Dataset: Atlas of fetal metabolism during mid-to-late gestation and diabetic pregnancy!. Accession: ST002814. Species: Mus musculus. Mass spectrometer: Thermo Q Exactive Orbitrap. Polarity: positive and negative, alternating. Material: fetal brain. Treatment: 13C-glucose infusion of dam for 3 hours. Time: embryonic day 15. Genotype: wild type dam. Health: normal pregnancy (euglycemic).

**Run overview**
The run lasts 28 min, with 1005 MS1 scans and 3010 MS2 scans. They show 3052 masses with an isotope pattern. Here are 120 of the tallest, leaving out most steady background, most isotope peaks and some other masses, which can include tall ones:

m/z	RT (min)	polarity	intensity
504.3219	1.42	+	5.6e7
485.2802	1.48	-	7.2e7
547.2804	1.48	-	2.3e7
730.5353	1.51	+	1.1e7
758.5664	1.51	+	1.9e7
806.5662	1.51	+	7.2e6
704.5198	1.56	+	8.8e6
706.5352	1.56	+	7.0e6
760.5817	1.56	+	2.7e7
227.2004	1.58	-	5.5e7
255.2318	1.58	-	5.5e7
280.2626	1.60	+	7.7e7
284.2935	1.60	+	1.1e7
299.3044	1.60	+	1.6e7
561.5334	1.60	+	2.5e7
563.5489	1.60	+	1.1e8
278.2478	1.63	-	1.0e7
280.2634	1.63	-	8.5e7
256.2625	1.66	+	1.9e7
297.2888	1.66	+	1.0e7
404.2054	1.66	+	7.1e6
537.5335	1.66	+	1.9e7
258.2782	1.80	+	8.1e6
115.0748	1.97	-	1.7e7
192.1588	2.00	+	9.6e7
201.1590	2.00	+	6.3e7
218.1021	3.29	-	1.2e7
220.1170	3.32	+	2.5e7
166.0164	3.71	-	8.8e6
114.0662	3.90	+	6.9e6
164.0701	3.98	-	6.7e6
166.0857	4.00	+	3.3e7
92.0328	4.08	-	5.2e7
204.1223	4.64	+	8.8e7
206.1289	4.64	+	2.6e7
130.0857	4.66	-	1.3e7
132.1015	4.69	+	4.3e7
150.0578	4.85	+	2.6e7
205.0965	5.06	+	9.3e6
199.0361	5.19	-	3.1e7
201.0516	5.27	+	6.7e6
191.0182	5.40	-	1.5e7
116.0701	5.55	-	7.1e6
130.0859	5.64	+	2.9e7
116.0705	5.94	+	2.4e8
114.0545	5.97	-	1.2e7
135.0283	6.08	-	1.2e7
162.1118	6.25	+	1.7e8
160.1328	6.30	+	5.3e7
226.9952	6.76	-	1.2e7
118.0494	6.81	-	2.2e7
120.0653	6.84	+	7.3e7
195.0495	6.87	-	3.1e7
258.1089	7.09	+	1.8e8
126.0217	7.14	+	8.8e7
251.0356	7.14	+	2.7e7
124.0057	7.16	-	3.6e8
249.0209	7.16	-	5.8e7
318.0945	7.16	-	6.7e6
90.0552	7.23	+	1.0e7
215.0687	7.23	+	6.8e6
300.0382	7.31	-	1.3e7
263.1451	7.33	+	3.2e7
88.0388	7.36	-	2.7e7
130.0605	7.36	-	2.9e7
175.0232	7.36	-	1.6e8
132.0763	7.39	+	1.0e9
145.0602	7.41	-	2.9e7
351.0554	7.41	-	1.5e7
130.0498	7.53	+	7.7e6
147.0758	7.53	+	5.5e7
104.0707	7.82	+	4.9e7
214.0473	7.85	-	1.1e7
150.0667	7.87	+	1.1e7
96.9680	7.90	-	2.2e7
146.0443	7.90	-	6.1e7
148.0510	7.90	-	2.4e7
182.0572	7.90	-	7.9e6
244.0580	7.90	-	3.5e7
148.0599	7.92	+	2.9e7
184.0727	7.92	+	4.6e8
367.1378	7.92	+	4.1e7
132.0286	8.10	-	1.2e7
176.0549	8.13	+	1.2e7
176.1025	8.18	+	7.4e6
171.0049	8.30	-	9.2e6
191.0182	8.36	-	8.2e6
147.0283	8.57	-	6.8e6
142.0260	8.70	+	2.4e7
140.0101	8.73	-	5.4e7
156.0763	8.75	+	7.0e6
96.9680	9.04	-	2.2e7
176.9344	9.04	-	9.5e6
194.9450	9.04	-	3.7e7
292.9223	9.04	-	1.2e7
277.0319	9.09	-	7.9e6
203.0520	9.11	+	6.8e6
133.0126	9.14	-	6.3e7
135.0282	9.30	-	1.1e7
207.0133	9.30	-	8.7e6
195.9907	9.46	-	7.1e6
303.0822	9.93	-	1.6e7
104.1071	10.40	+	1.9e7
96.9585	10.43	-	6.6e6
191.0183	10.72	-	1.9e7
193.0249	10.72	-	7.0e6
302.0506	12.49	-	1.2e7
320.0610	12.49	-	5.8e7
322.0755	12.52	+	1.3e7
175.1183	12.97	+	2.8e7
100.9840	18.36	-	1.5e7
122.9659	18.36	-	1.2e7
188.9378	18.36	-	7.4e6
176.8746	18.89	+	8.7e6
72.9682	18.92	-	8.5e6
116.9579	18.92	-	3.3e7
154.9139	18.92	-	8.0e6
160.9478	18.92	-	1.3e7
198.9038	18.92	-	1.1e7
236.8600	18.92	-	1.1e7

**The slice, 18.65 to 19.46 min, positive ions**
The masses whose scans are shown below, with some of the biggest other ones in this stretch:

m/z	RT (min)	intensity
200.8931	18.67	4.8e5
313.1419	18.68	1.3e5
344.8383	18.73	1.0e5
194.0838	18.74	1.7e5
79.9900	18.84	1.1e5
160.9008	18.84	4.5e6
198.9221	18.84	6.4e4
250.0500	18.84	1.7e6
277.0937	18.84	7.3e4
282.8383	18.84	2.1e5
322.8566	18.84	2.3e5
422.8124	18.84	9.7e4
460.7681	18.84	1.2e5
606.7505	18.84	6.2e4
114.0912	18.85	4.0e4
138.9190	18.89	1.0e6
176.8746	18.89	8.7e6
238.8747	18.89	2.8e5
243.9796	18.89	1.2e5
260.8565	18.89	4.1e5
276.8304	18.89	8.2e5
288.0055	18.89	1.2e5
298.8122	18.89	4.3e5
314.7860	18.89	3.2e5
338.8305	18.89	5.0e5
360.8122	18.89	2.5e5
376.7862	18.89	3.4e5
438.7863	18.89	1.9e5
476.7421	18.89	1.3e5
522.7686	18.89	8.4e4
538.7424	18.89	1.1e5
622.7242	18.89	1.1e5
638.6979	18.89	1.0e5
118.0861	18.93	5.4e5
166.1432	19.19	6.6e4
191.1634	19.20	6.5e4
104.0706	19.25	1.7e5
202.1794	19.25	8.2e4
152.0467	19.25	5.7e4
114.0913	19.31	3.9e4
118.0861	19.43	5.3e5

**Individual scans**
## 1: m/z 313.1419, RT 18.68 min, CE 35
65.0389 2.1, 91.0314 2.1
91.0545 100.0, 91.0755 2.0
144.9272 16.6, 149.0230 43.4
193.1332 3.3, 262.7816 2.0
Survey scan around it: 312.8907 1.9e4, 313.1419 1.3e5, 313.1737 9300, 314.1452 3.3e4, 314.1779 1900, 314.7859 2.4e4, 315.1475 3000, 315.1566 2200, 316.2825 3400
Likely Benzyl butyl phthalate, CCCCOC(=O)c1ccccc1C(=O)OCc1ccccc1 or a close isomer (C19H20O4, [M+H]+). Estimated probability 0.85. Likely class: Benzene and substituted derivatives.
Assigned peaks: 149.0230 C8H5O3+ | 91.0545 C7H7+

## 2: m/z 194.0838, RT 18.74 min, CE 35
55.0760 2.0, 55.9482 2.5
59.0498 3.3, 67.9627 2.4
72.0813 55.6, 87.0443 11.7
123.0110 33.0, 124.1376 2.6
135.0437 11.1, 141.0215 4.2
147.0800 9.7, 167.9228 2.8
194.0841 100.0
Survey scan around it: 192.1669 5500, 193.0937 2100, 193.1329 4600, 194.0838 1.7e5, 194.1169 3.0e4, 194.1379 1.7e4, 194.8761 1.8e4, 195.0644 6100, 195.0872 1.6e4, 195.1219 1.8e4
Tentative composition C7H16NO3S+. Estimated probability 0.77.
Assigned peaks: 194.0841 C7H16NO3S+ (precursor) | 123.0110 C3H7O3S+ | 87.0443 C4H7O2+ | 72.0813 C4H10N+ | 59.0498 C3H7O+

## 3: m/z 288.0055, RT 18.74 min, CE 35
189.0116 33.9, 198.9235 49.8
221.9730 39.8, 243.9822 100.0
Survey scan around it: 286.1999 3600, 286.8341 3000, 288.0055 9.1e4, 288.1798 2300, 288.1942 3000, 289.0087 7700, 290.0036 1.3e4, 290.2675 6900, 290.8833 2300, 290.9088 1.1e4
Likely inorganic or metal-containing ion. Estimated probability 0.65.

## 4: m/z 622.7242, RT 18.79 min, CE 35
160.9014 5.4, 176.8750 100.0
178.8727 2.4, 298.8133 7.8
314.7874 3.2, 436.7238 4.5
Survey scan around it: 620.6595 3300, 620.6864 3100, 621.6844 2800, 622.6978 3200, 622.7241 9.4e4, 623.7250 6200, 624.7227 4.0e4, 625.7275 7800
Likely inorganic or metal-containing ion. Estimated probability 0.80.

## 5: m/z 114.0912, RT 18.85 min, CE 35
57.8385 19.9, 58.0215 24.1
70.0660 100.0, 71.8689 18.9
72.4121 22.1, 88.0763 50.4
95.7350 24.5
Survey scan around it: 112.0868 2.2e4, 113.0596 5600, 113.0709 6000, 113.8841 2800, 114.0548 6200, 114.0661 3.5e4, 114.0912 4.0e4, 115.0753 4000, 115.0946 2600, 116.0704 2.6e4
Tentative composition C6H12NO+. Estimated probability 0.55. The spectrum may be mixed.
Assigned peaks: 88.0763 C4H10NO+ | 70.0660 C4H8N+
Ranked candidates for C6H11NO [M+H]+: 2,4,5-trimethyl-2,5-dihydro-1,3-oxazole, CC1=NC(C)OC1C: 0.26 | not listed: 0.74

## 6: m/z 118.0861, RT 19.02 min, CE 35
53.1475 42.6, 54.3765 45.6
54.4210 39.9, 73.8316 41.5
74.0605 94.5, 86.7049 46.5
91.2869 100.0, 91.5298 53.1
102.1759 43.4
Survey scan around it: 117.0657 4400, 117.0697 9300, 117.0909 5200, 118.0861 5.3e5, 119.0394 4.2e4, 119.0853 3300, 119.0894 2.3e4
Tentative composition C5H12NO2+. A better scan would help confirm this. Some main peaks are unassigned, so the spectrum may be mixed.

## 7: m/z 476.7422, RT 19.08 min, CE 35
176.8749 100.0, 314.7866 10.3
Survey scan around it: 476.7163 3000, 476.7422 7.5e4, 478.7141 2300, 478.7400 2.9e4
Likely inorganic or metal-containing ion. Estimated probability 0.65.

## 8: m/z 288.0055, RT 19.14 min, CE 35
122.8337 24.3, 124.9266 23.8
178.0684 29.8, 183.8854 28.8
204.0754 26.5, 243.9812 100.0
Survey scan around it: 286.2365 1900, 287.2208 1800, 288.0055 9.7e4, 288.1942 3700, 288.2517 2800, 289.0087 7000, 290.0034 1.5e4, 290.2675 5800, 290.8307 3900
Likely inorganic or metal-containing ion. Estimated probability 0.65.

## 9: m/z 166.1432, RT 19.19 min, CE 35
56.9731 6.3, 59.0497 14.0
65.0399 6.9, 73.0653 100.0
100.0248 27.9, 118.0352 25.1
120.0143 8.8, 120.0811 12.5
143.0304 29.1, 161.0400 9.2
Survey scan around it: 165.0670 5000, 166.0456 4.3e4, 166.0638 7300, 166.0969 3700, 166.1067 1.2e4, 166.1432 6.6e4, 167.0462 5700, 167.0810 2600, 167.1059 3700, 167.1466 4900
Ion C7H20NO3+, likely [M+NH4]+ of C7H16O3; structure open. Estimated probability 0.82. The spectrum may be mixed.
Assigned peaks: 73.0653 C4H9O+ | 59.0497 C3H7O+
Ranked candidates for C7H16O3 [M+NH4]+: 1-(1-methoxypropan-2-yloxy)propan-2-ol, COCC(C)OCC(C)O: 0.20 | not listed: 0.80

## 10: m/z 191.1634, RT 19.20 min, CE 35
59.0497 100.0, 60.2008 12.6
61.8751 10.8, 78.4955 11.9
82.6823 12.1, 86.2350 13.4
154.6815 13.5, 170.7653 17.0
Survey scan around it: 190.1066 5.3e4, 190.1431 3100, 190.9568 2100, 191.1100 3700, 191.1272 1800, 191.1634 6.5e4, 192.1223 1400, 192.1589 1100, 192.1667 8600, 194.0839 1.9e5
Ion C10H23O3+, likely [M+H]+ of C10H22O3; structure open. Estimated probability 0.91. Likely class: Organooxygen compounds. A better scan would help confirm this.
Assigned peaks: 59.0497 C3H7O+

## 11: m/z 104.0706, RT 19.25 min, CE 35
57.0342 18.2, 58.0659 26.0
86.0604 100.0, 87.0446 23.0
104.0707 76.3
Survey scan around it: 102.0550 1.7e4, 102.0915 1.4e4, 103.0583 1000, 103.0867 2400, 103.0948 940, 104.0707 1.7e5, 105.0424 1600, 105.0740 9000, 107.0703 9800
Tentatively 3-aminoisobutanoic acid, CC(CN)C(=O)O (C4H9NO2, [M+H]+). Estimated probability 0.62.
Assigned peaks: 104.0707 C4H10NO2+ (precursor) | 87.0446 C4H7O2+ | 86.0604 C4H8NO+ | 58.0659 C3H8N+ | 57.0342 C3H5O+
Ranked candidates for C4H9NO2 [M+H]+: 3-aminoisobutanoic acid, CC(CN)C(=O)O: 0.62 | not listed: 0.38

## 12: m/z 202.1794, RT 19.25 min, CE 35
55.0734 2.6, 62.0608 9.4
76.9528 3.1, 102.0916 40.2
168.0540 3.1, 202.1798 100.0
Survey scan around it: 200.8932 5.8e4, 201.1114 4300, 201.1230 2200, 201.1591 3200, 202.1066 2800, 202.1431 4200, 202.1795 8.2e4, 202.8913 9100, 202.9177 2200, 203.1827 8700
Likely 4-Hydroxy-1-(2-hydroxyethyl)-2,2,6,6-tetramethylpiperidine, CC1(C)CC(O)CC(C)(C)N1CCO (C11H23NO2, [M+H]+). Estimated probability 0.77.
Assigned peaks: 202.1798 C11H24NO2+ (precursor) | 102.0916 C5H12NO+ | 62.0608 C2H8NO+
Ranked candidates for C11H23NO2 [M+H]+: 4-Hydroxy-1-(2-hydroxyethyl)-2,2,6,6-tetramethylpiperidine, CC1(C)CC(O)CC(C)(C)N1CCO: 0.77 | not listed: 0.23

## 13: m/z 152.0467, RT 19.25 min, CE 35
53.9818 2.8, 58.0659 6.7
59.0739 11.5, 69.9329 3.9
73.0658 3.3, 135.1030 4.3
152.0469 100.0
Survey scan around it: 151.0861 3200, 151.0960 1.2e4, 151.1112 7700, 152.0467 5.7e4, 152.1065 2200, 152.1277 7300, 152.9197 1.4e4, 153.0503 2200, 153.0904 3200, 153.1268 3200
Tentative composition C6H11KNO+. This ion alone may not settle the call.

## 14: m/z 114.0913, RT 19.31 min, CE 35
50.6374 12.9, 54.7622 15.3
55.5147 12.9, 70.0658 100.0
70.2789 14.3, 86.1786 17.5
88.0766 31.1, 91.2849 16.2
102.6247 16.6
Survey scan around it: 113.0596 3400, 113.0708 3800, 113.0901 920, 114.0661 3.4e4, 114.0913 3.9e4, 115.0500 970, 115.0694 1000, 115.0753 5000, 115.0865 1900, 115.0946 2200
Ion C6H12NO+, likely [M+H]+ of C6H11NO; structure open.

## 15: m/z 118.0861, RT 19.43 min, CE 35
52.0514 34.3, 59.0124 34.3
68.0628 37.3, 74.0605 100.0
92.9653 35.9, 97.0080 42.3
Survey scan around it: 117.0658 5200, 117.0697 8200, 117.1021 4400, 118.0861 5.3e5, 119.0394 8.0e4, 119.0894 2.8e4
The ion is C5H12NO2+.

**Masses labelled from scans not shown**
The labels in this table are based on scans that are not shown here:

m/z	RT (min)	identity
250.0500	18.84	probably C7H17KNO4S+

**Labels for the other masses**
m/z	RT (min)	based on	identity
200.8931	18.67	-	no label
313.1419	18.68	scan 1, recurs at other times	likely Benzyl butyl phthalate or an isomer, C19H20O4 [M+H]+, usually a lab contaminant (perhaps background, or a peak's tail)
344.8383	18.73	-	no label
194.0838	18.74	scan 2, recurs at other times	tentatively C7H16NO3S+ (perhaps background, or a peak's tail)
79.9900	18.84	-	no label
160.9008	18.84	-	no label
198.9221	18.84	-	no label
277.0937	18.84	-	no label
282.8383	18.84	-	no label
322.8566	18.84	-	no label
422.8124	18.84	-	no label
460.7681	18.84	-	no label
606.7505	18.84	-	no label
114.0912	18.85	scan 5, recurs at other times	tentatively C6H12NO+ (the spectrum may be mixed) (perhaps background, or a peak's tail)
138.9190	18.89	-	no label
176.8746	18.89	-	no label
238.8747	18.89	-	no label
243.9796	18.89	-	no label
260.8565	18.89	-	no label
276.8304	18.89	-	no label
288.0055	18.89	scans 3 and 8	probably an inorganic or metal-containing ion
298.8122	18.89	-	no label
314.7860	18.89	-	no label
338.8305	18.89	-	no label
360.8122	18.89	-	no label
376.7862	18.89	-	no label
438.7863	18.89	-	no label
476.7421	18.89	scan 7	probably an inorganic or metal-containing ion
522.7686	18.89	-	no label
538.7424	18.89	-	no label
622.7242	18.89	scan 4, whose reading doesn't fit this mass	no label
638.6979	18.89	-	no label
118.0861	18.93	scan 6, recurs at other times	tentatively C5H12NO2+ (the spectrum may be mixed) (perhaps background, or a peak's tail)
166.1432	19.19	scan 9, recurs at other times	probably C7H16O3 [M+NH4]+ (the spectrum may be mixed) (perhaps background, or a peak's tail)
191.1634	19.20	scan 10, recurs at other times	probably C10H22O3 [M+H]+ (perhaps background, or a peak's tail)
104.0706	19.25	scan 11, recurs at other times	tentatively 3-aminoisobutanoic acid, C4H9NO2 [M+H]+ (perhaps background, or a peak's tail)
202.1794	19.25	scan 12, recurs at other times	likely 4-Hydroxy-1-(2-hydroxyethyl)-2,2,6,6-tetramethylpiperidine, C11H23NO2 [M+H]+, usually a lab contaminant (perhaps background, or a peak's tail)
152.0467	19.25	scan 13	tentatively C6H11KNO+
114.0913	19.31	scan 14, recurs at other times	probably C6H11NO [M+H]+ (perhaps background, or a peak's tail)
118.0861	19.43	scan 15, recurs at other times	probably C5H12NO2+ (perhaps background, or a peak's tail)